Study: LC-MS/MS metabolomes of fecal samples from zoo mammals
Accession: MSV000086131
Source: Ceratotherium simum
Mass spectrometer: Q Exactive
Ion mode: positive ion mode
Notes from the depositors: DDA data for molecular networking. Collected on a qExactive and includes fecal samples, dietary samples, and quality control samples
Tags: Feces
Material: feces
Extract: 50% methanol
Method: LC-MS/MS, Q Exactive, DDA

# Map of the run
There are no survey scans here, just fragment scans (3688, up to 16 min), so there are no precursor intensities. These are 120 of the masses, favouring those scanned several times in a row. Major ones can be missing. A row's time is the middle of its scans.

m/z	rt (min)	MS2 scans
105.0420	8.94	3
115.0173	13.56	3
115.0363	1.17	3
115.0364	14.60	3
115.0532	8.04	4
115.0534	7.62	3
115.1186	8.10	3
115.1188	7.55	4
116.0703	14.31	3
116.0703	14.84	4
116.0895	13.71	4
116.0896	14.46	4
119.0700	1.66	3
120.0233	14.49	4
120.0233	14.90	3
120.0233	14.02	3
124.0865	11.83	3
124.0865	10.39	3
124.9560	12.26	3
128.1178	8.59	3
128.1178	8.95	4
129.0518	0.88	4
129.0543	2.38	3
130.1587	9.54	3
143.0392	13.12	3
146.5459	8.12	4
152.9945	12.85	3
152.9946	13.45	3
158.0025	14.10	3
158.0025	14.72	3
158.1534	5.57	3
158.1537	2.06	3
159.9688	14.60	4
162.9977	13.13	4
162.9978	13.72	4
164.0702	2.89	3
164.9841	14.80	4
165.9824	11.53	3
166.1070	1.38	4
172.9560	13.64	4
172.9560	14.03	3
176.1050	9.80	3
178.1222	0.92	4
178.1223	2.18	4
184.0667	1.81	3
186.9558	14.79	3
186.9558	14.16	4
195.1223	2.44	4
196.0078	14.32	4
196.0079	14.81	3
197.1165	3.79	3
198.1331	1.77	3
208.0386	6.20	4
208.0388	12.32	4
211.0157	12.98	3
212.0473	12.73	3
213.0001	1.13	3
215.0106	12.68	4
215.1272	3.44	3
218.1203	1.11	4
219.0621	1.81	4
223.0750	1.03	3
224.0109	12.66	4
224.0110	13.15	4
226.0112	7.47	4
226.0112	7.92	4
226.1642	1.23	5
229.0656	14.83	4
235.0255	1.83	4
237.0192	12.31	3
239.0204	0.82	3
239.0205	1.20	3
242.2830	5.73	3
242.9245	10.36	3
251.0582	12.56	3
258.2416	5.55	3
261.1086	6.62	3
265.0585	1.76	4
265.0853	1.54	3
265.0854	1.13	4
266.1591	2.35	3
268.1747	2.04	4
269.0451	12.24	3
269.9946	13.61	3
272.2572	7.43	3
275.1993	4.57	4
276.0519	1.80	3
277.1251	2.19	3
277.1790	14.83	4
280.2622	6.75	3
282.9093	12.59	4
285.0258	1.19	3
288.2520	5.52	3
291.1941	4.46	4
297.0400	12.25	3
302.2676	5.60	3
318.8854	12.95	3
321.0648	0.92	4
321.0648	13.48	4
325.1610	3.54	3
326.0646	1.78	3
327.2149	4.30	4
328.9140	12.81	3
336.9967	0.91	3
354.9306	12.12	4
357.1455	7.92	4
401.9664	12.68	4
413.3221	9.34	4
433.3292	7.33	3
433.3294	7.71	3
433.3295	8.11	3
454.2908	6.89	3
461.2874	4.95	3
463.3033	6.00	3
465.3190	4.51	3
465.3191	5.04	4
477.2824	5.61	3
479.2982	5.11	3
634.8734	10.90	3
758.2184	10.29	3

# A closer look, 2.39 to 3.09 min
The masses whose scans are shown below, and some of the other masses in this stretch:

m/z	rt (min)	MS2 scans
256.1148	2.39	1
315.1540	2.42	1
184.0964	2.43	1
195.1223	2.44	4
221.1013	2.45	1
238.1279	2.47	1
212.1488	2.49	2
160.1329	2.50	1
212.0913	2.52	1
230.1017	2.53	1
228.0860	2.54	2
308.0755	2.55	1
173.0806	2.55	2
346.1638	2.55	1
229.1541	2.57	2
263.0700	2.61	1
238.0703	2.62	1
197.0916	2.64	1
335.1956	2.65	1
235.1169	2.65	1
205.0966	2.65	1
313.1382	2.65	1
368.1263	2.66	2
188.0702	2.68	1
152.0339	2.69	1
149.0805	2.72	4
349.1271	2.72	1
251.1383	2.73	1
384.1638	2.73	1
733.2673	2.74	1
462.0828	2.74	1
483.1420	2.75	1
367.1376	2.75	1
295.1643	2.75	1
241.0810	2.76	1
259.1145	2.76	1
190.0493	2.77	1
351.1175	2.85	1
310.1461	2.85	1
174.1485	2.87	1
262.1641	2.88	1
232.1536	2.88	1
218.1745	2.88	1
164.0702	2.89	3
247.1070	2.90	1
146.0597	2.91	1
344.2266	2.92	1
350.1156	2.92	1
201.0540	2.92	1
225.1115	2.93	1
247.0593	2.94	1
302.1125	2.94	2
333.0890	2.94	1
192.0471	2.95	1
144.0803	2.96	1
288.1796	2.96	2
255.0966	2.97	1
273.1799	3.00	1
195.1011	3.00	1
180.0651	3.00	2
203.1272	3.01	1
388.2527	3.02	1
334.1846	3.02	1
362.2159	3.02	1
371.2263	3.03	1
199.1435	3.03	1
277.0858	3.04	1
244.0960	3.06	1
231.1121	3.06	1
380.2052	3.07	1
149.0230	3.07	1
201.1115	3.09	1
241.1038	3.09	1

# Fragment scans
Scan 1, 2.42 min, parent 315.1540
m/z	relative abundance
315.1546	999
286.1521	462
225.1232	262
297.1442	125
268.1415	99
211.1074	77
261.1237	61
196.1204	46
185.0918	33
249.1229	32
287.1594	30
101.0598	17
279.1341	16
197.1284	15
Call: Ion C14H23N2O6+, likely [M+H]+ of C14H22N2O6; structure open.
Assigned peaks:
185.0918: C8H13N2O3+ (loss of C6H10O3)
196.1204: C10H16N2O2+•
211.1074: C10H15N2O3+ (loss of C4H8O3)
225.1232: C11H17N2O3+ (loss of C3H6O3)
249.1229: C13H17N2O3+
261.1237: C14H17N2O3+ (loss of 3 H2O)
268.1415: C13H20N2O4+•
286.1521: C13H22N2O5+•
287.1594: C13H23N2O5+ (loss of CO)
297.1442: C14H21N2O5+ (loss of H2O)
315.1546: C14H23N2O6+ precursor

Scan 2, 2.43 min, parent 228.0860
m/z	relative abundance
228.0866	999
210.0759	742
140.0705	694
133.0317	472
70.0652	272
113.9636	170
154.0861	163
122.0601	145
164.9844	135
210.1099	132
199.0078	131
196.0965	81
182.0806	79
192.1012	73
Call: Composition C10H14NO5+; not identified further.
Assigned peaks:
70.0652: C4H8N+ (loss of C6H6O5)
122.0601: C7H8NO+ (loss of C3H6O4)
140.0705: C7H10NO2+ (loss of C3H4O3)
154.0861: C8H12NO2+ (loss of C2H2O3)
182.0806: C9H12NO3+ (loss of CH2O2)
210.0759: C10H12NO4+ (loss of H2O)
228.0866: C10H14NO5+ precursor

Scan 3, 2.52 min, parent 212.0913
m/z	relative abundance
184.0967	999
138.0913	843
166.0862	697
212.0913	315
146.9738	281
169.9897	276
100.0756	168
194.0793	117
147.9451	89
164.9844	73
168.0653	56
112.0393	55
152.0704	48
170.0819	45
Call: Composition C10H14NO4+; not identified further.
Assigned peaks:
100.0756: C5H10NO+ (loss of C5H4O3)
112.0393: C5H6NO2+ (loss of C5H8O2)
138.0913: C8H12NO+ (loss of C2H2O3)
152.0704: C8H10NO2+ (loss of C2H4O2)
166.0862: C9H12NO2+ (loss of CH2O2)
168.0653: C8H10NO3+ (loss of C2H4O)
170.0819: C8H12NO3+ (loss of C2H2O)
184.0967: C9H14NO3+ (loss of CO)
212.0913: C10H14NO4+ precursor

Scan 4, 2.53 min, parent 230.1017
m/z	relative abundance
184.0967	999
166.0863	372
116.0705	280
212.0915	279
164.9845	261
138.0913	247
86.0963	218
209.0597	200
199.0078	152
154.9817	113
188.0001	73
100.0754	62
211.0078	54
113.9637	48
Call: Ion C10H16NO5+, likely [M+H]+ of C10H15NO5; structure open. Likely class: Carboxylic acids and derivatives.
Assigned peaks:
86.0963: C5H12N+ (loss of C5H4O5)
100.0754: C5H10NO+ (loss of C5H6O4)
116.0705: C5H10NO2+ (loss of C5H6O3)
138.0913: C8H12NO+ (loss of C2H4O4)
166.0863: C9H12NO2+ (loss of CH2O2 + H2O)
184.0967: C9H14NO3+ (loss of CH2O2)
212.0915: C10H14NO4+ (loss of H2O)

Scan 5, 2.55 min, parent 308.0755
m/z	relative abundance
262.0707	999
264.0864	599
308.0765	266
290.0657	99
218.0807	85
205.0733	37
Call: Ion C14H14NO7+, likely [M+H]+ of C14H13NO7; structure open.
Assigned peaks:
218.0807: C12H12NO3+ (loss of C2H2O4)
262.0707: C13H12NO5+ (loss of CH2O2)
264.0864: C13H14NO5+ (loss of CO2)
290.0657: C14H12NO6+ (loss of H2O)
308.0765: C14H14NO7+ precursor
Chance of each structure for C14H13NO7 [M+H]+:
CCC1(O)C(=O)OCc2c1cc1n(c2=O)CC(C(=O)O)=C1O: 0.10
none of these: 0.90

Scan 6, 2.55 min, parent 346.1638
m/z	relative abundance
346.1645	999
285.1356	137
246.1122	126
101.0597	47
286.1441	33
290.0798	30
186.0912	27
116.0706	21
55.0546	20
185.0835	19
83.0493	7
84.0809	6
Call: Level 4: C19H24NO5+.
Assigned peaks:
55.0546: C4H7+
83.0493: C5H7O+
84.0809: C5H10N+
101.0597: C5H9O2+
116.0706: C5H10NO2+
185.0835: C12H11NO+•
186.0912: C12H12NO+ (loss of C7H12O4)
246.1122: C14H16NO3+ (loss of C5H8O2)
285.1356: C17H19NO3+•
286.1441: C17H20NO3+ (loss of C2H4O2)
346.1645: C19H24NO5+ precursor

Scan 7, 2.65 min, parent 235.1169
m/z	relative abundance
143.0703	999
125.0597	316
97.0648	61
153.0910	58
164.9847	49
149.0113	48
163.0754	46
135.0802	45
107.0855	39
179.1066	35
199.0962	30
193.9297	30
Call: Ion C10H19O6+, likely [M+H]+ of C10H18O6; structure open.
Assigned peaks:
97.0648: C6H9O+ (loss of C4H10O5)
125.0597: C7H9O2+
135.0802: C9H11O+
143.0703: C7H11O3+ (loss of C3H8O3)
153.0910: C9H13O2+
163.0754: C10H11O2+

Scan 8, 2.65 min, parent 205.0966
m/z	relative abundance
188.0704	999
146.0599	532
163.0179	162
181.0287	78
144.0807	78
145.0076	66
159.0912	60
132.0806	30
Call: C11H12N2O2, seen as [M+H]+. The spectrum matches Tryptophan, NC(Cc1c[nH]c2ccccc12)C(=O)O (MSI level 2). The isomer O=C(O)CNCc1c[nH]c2ccccc12 fits about as well.
Assigned peaks:
132.0806: C9H10N+ (loss of C2H3NO2)
144.0807: C10H10N+ (loss of CH3NO2)
146.0599: C9H8NO+ (loss of C2H5NO)
159.0912: C10H11N2+ (loss of CH2O2)
188.0704: C11H10NO2+ (loss of NH3)

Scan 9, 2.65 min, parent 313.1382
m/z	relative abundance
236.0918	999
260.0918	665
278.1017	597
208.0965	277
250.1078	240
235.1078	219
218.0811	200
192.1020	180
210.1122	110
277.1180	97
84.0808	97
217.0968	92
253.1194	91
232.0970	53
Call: Composition C14H21N2O6+; not identified further.
Assigned peaks:
84.0808: C5H10N+
192.1020: C11H14NO2+ (loss of C3H7NO4)
208.0965: C11H14NO3+ (loss of C3H7NO3)
210.1122: C11H16NO3+ (loss of C3H5NO3)
217.0968: C12H13N2O2+
218.0811: C12H12NO3+
232.0970: C13H14NO3+
235.1078: C12H15N2O3+ (loss of C2H6O3)
236.0918: C12H14NO4+ (loss of C2H7NO2)
250.1078: C13H16NO4+ (loss of CH5NO2)
260.0918: C14H14NO4+ (loss of 2 H2O + NH3)
277.1180: C14H17N2O4+ (loss of 2 H2O)
278.1017: C14H16NO5+ (loss of H2O + NH3)

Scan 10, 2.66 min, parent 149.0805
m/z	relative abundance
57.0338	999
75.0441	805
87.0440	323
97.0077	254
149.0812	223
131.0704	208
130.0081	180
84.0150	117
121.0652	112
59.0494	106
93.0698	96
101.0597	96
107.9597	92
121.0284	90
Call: Composition C6H13O4+; not identified further.
Assigned peaks:
57.0338: C3H5O+ (loss of C3H8O3)
59.0494: C3H7O+ (loss of C3H6O3)
75.0441: C3H7O2+ (loss of C3H6O2)
87.0440: C4H7O2+ (loss of C2H6O2)
101.0597: C5H9O2+ (loss of CH4O2)
131.0704: C6H11O3+ (loss of H2O)
149.0812: C6H13O4+ precursor

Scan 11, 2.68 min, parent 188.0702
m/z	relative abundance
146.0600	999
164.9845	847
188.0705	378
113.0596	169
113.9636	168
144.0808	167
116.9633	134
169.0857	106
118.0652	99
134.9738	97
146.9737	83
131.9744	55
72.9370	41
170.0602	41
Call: Comes out with scan 8, and together they fit one molecule, C11H12N2O2, as [M+H]+ there and [M+H-NH3]+ here. That would make the ion C11H10NO2+.

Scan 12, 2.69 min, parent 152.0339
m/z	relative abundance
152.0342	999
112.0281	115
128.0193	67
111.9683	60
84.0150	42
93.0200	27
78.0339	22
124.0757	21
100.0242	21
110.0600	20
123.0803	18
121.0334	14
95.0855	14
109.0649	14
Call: Precursor loses C2H2O3 to 78.0339. Low-mass fragments fit 78.0339 C5H4N+.

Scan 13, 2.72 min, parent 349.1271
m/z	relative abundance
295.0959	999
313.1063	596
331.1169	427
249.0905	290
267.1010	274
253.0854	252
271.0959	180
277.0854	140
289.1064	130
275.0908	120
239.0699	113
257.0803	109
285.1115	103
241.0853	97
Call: Composition C18H21O7+; not identified further.
Assigned peaks:
239.0699: C15H11O3+
241.0853: C15H13O3+ (loss of C3H8O4)
249.0905: C17H13O2+
253.0854: C16H13O3+
257.0803: C15H13O4+ (loss of C3H8O3)
267.1010: C17H15O3+
271.0959: C16H15O4+ (loss of C2H6O3)
275.0908: C15H15O5+ (loss of C3H6O2)
277.0854: C18H13O3+
285.1115: C17H17O4+ (loss of CH2O2 + H2O)
289.1064: C16H17O5+ (loss of C2H4O2)
295.0959: C18H15O4+ (loss of 3 H2O)
313.1063: C18H17O5+ (loss of 2 H2O)
331.1169: C18H19O6+ (loss of H2O)

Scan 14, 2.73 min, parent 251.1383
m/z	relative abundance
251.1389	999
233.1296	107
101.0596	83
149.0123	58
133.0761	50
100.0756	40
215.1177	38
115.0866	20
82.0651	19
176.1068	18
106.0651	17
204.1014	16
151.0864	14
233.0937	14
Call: Best ion formula, uncertain: C13H19N2O3+.
Assigned peaks:
82.0651: C5H8N+ (loss of C8H11NO3)
100.0756: C5H10NO+ (loss of C8H9NO2)
101.0596: C5H9O2+ (loss of C8H10N2O)
106.0651: C7H8N+ (loss of C6H11NO3)
115.0866: C5H11N2O+ (loss of C8H8O2)
133.0761: C8H9N2+ (loss of C5H10O3)
151.0864: C8H11N2O+ (loss of C5H8O2)
176.1068: C11H14NO+ (loss of C2H5NO2)
204.1014: C12H14NO2+ (loss of CH5NO)
215.1177: C13H15N2O+ (loss of 2 H2O)
251.1389: C13H19N2O3+ precursor

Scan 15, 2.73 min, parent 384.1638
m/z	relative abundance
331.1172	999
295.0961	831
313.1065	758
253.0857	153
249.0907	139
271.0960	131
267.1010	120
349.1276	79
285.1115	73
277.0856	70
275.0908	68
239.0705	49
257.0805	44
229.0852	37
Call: Ion C18H26NO8+, likely [M+NH4]+ of C18H22O8; structure open.
Assigned peaks:
239.0705: C15H11O3+
249.0907: C17H13O2+
253.0857: C16H13O3+
257.0805: C15H13O4+
267.1010: C17H15O3+
271.0960: C16H15O4+
275.0908: C15H15O5+
285.1115: C17H17O4+
295.0961: C18H15O4+
313.1065: C18H17O5+
331.1172: C18H19O6+ (loss of 2 H2O + NH3)
349.1276: C18H21O7+ (loss of H2O + NH3)
Chance of each structure for C18H22O8 [M+NH4]+:
3-[2,3,4-tris(2-carboxyethyl)phenyl]propanoic acid, O=C(O)CCc1ccc(CCC(=O)O)c(CCC(=O)O)c1CCC(=O)O: 0.07
OCc1c(-c2c(CO)c(CO)c(CO)c(CO)c2CO)ccc(O)c1O: 0.04
none of these: 0.89

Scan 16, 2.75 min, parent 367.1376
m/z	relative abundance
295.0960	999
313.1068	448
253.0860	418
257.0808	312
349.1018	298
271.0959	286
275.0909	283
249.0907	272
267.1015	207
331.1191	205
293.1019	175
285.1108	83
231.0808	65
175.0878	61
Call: Elutes with scan 15, and the two masses fit one molecule, C18H22O8, as [M+NH4]+ there and [M+H]+ here. That would make the ion C18H23O8+.
Assigned peaks:
231.0808: C17H11O+
249.0907: C17H13O2+
253.0860: C16H13O3+
257.0808: C15H13O4+
267.1015: C17H15O3+
271.0959: C16H15O4+
275.0909: C15H15O5+ (loss of C3H8O3)
293.1019: C15H17O6+ (loss of C3H6O2)
295.0960: C18H15O4+
313.1068: C18H17O5+ (loss of 3 H2O)
Chance of each structure for C18H22O8 [M+H]+:
3-[2,3,4-tris(2-carboxyethyl)phenyl]propanoic acid, O=C(O)CCc1ccc(CCC(=O)O)c(CCC(=O)O)c1CCC(=O)O: 0.06
OCc1c(-c2c(CO)c(CO)c(CO)c(CO)c2CO)ccc(O)c1O: 0.04
none of these: 0.90

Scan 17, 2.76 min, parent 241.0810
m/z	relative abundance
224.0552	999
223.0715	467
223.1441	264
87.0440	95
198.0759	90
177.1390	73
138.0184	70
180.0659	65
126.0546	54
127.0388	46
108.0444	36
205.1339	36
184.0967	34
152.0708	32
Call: Ion C10H13N2O5+, likely [M+H]+ of C10H12N2O5; structure open.
Assigned peaks:
87.0440: C4H7O2+ (loss of C6H6N2O3)
126.0546: C6H8NO2+ (loss of C4H5NO3)
127.0388: C6H7O3+ (loss of C4H6N2O2)
138.0184: C6H4NO3+ (loss of C4H9NO2)
180.0659: C9H10NO3+ (loss of CH3NO2)
198.0759: C9H12NO4+ (loss of HNCO)
223.0715: C10H11N2O4+ (loss of H2O)
224.0552: C10H10NO5+ (loss of NH3)

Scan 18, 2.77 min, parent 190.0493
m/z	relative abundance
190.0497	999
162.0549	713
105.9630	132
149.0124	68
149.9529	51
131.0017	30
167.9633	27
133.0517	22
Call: Ion C10H8NO3+, likely [M+H]+ of C10H7NO3; structure open.
Assigned peaks:
162.0549: C9H8NO2+ (loss of CO)
190.0497: C10H8NO3+ precursor

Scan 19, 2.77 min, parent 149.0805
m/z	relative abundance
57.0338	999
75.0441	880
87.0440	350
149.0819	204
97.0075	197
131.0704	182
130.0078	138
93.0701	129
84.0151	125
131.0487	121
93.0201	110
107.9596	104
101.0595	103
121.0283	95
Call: Composition C6H13O4+; not identified further.
Assigned peaks:
57.0338: C3H5O+ (loss of C3H8O3)
75.0441: C3H7O2+ (loss of C3H6O2)
87.0440: C4H7O2+ (loss of C2H6O2)
101.0595: C5H9O2+ (loss of CH4O2)
131.0704: C6H11O3+ (loss of H2O)
149.0819: C6H13O4+ precursor

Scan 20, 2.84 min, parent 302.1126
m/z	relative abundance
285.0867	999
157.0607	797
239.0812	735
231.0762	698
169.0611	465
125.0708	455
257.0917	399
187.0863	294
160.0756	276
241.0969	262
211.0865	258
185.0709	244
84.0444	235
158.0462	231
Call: Composition C15H16N3O4+; not identified further.
Assigned peaks:
84.0444: C4H6NO+
125.0708: C6H9N2O+ (loss of C9H7NO3)
157.0607: C6H9N2O3+ (loss of C9H7NO)
160.0756: C10H10NO+ (loss of C5H6N2O3)
169.0611: C7H9N2O3+ (loss of C8H7NO)
185.0709: C11H9N2O+ (loss of C4H7NO3)
187.0863: C11H11N2O+ (loss of C4H5NO3)
211.0865: C13H11N2O+ (loss of C2H5NO3)
231.0762: C12H11N2O3+ (loss of C3H5NO)
239.0812: C14H11N2O2+ (loss of CH5NO2)
241.0969: C14H13N2O2+ (loss of CH3NO2)
257.0917: C14H13N2O3+ (loss of CH3NO)
285.0867: C15H13N2O4+ (loss of NH3)

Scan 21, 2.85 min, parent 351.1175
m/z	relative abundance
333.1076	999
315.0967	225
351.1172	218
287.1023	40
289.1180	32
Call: Composition C16H19N2O7+; not identified further.
Assigned peaks:
315.0967: C16H15N2O5+ (loss of 2 H2O)
333.1076: C16H17N2O6+ (loss of H2O)
351.1172: C16H19N2O7+ precursor

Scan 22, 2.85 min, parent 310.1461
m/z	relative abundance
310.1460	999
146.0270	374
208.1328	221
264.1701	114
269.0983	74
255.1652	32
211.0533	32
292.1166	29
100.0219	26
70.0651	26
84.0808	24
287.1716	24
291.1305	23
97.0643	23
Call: Ion C16H24NO3S+, likely [M+H]+ of C16H23NO3S; structure open. Likely class: Carboxylic acids and derivatives. This scan alone may not settle the call.
Assigned peaks:
70.0651: C4H8N+
84.0808: C5H10N+
97.0643: C6H9O+
100.0219: C4H6NS+
146.0270: C5H8NO2S+ (loss of C11H16O)
208.1328: C12H18NO2+ (loss of C4H6OS)
310.1460: C16H24NO3S+ precursor
Chance of each structure for C16H23NO3S [M+H]+:
CCC(C)(C)c1ccc(OCC2NC(C(=O)O)CS2)cc1: 0.15
Cc1ccc(C(C)(C)C)c(OCC2NC(C(=O)O)CS2)c1: 0.04
none of these: 0.81

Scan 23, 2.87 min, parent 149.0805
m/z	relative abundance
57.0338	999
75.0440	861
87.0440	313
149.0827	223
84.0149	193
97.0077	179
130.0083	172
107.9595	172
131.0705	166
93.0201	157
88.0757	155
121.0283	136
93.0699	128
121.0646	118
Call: Composition C6H13O4+; not identified further.
Assigned peaks:
57.0338: C3H5O+ (loss of C3H8O3)
75.0440: C3H7O2+ (loss of C3H6O2)
87.0440: C4H7O2+ (loss of C2H6O2)
131.0705: C6H11O3+ (loss of H2O)

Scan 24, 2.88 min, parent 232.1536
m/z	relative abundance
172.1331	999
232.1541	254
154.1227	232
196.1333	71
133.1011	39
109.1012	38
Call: Composition C11H22NO4+; not identified further.
Assigned peaks:
154.1227: C9H16NO+ (loss of C2H6O3)
172.1331: C9H18NO2+ (loss of C2H4O2)
196.1333: C11H18NO2+ (loss of 2 H2O)
232.1541: C11H22NO4+ precursor

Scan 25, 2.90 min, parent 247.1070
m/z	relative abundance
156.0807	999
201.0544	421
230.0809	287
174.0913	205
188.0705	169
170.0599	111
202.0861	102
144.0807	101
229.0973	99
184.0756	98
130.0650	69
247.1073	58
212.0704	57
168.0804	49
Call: Ion C13H15N2O3+, likely [M+H]+ of C13H14N2O3; structure open.
Assigned peaks:
130.0650: C9H8N+ (loss of C4H7NO3)
144.0807: C10H10N+ (loss of C3H5NO3)
156.0807: C11H10N+ (loss of C2H5NO3)
168.0804: C12H10N+ (loss of CH5NO3)
170.0599: C11H8NO+ (loss of C2H7NO2)
174.0913: C11H12NO+ (loss of C2H3NO2)
184.0756: C12H10NO+ (loss of CH5NO2)
188.0705: C11H10NO2+ (loss of C2H5NO)
201.0544: C12H9O3+ (loss of CH6N2)
202.0861: C12H12NO2+ (loss of CH3NO)
212.0704: C13H10NO2+ (loss of H2O + NH3)
229.0973: C13H13N2O2+ (loss of H2O)
230.0809: C13H12NO3+ (loss of NH3)
247.1073: C13H15N2O3+ precursor
Chance of each structure for C13H14N2O3 [M+H]+:
O=C(O)C1Cc2c([nH]c3ccccc23)C(CO)N1: 0.43
2-amino-5-(1H-indol-3-yl)-4-oxopentanoic acid, NC(CC(=O)Cc1c[nH]c2ccccc12)C(=O)O: 0.04
none of these: 0.53

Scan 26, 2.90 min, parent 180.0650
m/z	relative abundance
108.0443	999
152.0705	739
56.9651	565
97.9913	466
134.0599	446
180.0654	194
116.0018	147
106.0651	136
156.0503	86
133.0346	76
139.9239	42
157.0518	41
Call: Composition C9H10NO3+; not identified further.
Assigned peaks:
106.0651: C7H8N+ (loss of C2H2O3)
108.0443: C6H6NO+ (loss of C3H4O2)
134.0599: C8H8NO+ (loss of CH2O2)
152.0705: C8H10NO2+ (loss of CO)
180.0654: C9H10NO3+ precursor

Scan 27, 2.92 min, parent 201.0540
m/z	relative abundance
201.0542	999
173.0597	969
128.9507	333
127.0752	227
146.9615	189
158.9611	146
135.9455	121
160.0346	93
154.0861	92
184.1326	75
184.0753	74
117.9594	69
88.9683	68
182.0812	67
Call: Best ion formula, uncertain: C12H9O3+.

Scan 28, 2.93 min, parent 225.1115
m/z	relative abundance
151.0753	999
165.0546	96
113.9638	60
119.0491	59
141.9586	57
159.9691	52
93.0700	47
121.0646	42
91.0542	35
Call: Ion C12H17O4+, likely [M+H]+ of C12H16O4; structure open.
Assigned peaks:
93.0700: C7H9+ (loss of C5H8O4)
119.0491: C8H7O+ (loss of C4H10O3)
121.0646: C8H9O+ (loss of C4H8O3)
151.0753: C9H11O2+ (loss of C3H6O2)
165.0546: C9H9O3+ (loss of C3H8O)
Chance of each structure for C12H16O4 [M+H]+:
2-(4-hydroxy-3-methoxyphenyl)ethyl propanoate, CCC(=O)OCCc1ccc(O)c(OC)c1: 0.39
none of these: 0.61

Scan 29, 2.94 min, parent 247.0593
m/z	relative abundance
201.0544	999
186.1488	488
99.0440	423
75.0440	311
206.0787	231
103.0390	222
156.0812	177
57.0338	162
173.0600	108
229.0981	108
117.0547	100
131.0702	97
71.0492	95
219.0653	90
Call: Best ion formula, uncertain: C13H11O5+.
Assigned peaks:
57.0338: C3H5O+ (loss of C10H6O4)
99.0440: C5H7O2+ (loss of C8H4O3)
173.0600: C11H9O2+ (loss of C2H2O3)
201.0544: C12H9O3+ (loss of CH2O2)
219.0653: C12H11O4+ (loss of CO)

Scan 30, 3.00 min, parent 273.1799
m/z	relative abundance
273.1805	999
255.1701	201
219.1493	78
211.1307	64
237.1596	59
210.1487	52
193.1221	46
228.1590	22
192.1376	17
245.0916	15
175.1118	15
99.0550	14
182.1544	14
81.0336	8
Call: Composition C13H25N2O4+; not identified further.
Assigned peaks:
81.0336: C5H5O+ (loss of C8H20N2O3)
99.0550: C4H7N2O+ (loss of C9H18O3)
175.1118: C12H15O+
182.1544: C11H20NO+ (loss of C2H5NO3)
192.1376: C12H18NO+
193.1221: C12H17O2+
210.1487: C12H20NO2+ (loss of CH5NO2)
219.1493: C13H19N2O+ (loss of 3 H2O)
228.1590: C12H22NO3+ (loss of CH3NO)
237.1596: C13H21N2O2+ (loss of 2 H2O)
255.1701: C13H23N2O3+ (loss of H2O)
273.1805: C13H25N2O4+ precursor

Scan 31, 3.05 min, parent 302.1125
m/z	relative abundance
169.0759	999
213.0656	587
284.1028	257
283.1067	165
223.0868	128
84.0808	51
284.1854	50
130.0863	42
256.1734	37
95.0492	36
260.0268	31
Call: Best ion formula, uncertain: C15H16N3O4+.
Assigned peaks:
84.0808: C5H10N+
169.0759: C11H9N2+ (loss of C4H7NO4)
213.0656: C12H9N2O2+ (loss of C3H7NO2)
223.0868: C14H11N2O+ (loss of CH5NO3)
284.1028: C15H14N3O3+ (loss of H2O)

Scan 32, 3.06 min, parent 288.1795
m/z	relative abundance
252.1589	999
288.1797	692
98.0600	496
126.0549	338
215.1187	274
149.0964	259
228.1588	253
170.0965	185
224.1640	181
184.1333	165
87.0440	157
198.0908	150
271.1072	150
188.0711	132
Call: Ion C14H26NO5+, likely [M+H]+ of C14H25NO5; structure open.
Assigned peaks:
87.0440: C4H7O2+
98.0600: C5H8NO+ (loss of C9H18O4)
126.0549: C6H8NO2+ (loss of C8H18O3)
149.0964: C10H13O+
170.0965: C12H12N+
184.1333: C10H18NO2+ (loss of C4H8O3)
224.1640: C13H22NO2+ (loss of CH2O2 + H2O)
228.1588: C12H22NO3+ (loss of C2H4O2)
252.1589: C14H22NO3+ (loss of 2 H2O)
288.1797: C14H26NO5+ precursor

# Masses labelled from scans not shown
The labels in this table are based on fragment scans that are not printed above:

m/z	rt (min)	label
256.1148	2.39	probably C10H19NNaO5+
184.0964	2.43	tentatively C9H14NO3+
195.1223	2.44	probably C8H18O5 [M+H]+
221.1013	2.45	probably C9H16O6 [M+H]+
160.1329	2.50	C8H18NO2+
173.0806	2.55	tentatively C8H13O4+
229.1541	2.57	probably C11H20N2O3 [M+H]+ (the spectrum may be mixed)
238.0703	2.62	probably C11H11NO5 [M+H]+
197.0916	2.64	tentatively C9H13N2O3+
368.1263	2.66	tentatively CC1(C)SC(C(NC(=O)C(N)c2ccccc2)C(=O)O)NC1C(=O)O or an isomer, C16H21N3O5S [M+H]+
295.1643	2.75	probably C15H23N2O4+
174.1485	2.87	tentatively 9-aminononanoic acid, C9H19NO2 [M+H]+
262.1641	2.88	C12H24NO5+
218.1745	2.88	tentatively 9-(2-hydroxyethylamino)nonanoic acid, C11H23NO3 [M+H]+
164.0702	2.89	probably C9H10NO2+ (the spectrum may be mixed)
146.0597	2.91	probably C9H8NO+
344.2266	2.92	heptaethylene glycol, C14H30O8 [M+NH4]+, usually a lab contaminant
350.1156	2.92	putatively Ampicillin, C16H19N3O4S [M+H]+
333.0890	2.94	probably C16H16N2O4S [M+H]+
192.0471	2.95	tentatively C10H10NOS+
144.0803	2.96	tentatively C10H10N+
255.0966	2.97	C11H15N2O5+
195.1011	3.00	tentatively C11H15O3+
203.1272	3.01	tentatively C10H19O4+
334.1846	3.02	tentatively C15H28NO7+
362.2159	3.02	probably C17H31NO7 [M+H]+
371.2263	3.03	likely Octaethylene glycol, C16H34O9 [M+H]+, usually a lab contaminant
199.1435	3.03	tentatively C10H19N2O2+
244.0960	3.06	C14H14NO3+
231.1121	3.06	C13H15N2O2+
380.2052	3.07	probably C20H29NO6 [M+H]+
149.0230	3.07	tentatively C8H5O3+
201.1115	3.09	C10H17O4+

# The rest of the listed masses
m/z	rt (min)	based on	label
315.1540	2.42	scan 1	probably C14H22N2O6 [M+H]+
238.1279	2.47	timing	probably [M+NH4]+ of the molecule that gives 221.1013 (C9H16O6)
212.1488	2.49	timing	probably [M+NH4]+ of the molecule that gives 195.1223 (C8H18O5)
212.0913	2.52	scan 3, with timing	probably [M+H-H2O]+ of the molecule that gives 230.1017 (C10H15NO5)
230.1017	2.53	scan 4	probably C10H15NO5 [M+H]+
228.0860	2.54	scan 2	C10H14NO5+
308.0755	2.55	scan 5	probably C14H13NO7 [M+H]+
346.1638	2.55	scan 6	C19H24NO5+
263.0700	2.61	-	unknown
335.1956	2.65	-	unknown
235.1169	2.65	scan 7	probably C10H18O6 [M+H]+
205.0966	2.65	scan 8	putatively Tryptophan or an isomer, C11H12N2O2 [M+H]+
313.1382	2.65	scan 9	C14H21N2O6+
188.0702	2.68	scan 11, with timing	probably [M+H-NH3]+ of the molecule that gives 205.0966 (putatively Tryptophan or an isomer)
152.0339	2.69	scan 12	unknown
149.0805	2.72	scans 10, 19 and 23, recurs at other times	C6H13O4+ (perhaps background, or a peak's tail)
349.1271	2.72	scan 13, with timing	probably [M+H-H2O]+ of the molecule that gives 367.1376 (C18H22O8)
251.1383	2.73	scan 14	tentatively C13H19N2O3+
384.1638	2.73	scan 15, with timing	probably [M+NH4]+ of the molecule that gives 367.1376 (C18H22O8)
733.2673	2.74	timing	probably [2M+H]+ of the molecule that gives 367.1376 (C18H22O8)
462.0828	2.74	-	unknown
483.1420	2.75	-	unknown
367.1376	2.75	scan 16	probably C18H22O8 [M+H]+
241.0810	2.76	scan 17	probably C10H12N2O5 [M+H]+
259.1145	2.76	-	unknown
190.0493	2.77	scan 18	probably C10H7NO3 [M+H]+
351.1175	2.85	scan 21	C16H19N2O7+
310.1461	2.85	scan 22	probably C16H23NO3S [M+H]+
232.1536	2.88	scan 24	C11H22NO4+
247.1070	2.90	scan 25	probably C13H14N2O3 [M+H]+
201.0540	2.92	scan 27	tentatively C12H9O3+
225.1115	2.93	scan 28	probably C12H16O4 [M+H]+
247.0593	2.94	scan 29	tentatively C13H11O5+
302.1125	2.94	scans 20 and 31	C15H16N3O4+
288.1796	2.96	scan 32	probably C14H25NO5 [M+H]+
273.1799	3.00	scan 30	C13H25N2O4+
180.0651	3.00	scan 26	C9H10NO3+
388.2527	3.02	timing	probably [M+NH4]+ of the molecule that gives 371.2263 (likely Octaethylene glycol), usually a lab contaminant
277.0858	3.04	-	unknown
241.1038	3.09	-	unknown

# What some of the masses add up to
- At 2.44 min, 2 masses probably come from one molecule, C8H18O5: 195.1223 [M+H]+ and 212.1488 [M+NH4]+.
- At 2.45 min, 2 masses probably come from one molecule, C9H16O6: 221.1013 [M+H]+ and 238.1279 [M+NH4]+.
- At 2.53 min, 2 masses probably come from one molecule, C10H15NO5: 230.1017 [M+H]+ and 212.0913 [M+H-H2O]+.
- At 2.65 min, 2 masses probably come from one molecule, putatively Tryptophan or an isomer (C11H12N2O2): 205.0966 [M+H]+ and 188.0702 [M+H-NH3]+.
- At 2.75 min, 4 masses probably come from one molecule, C18H22O8: 367.1376 [M+H]+, 384.1638 [M+NH4]+, 349.1271 [M+H-H2O]+ and 733.2673 [2M+H]+.
- At 3.03 min, 2 masses probably come from one molecule, likely Octaethylene glycol (C16H34O9), usually a lab contaminant: 371.2263 [M+H]+ and 388.2527 [M+NH4]+.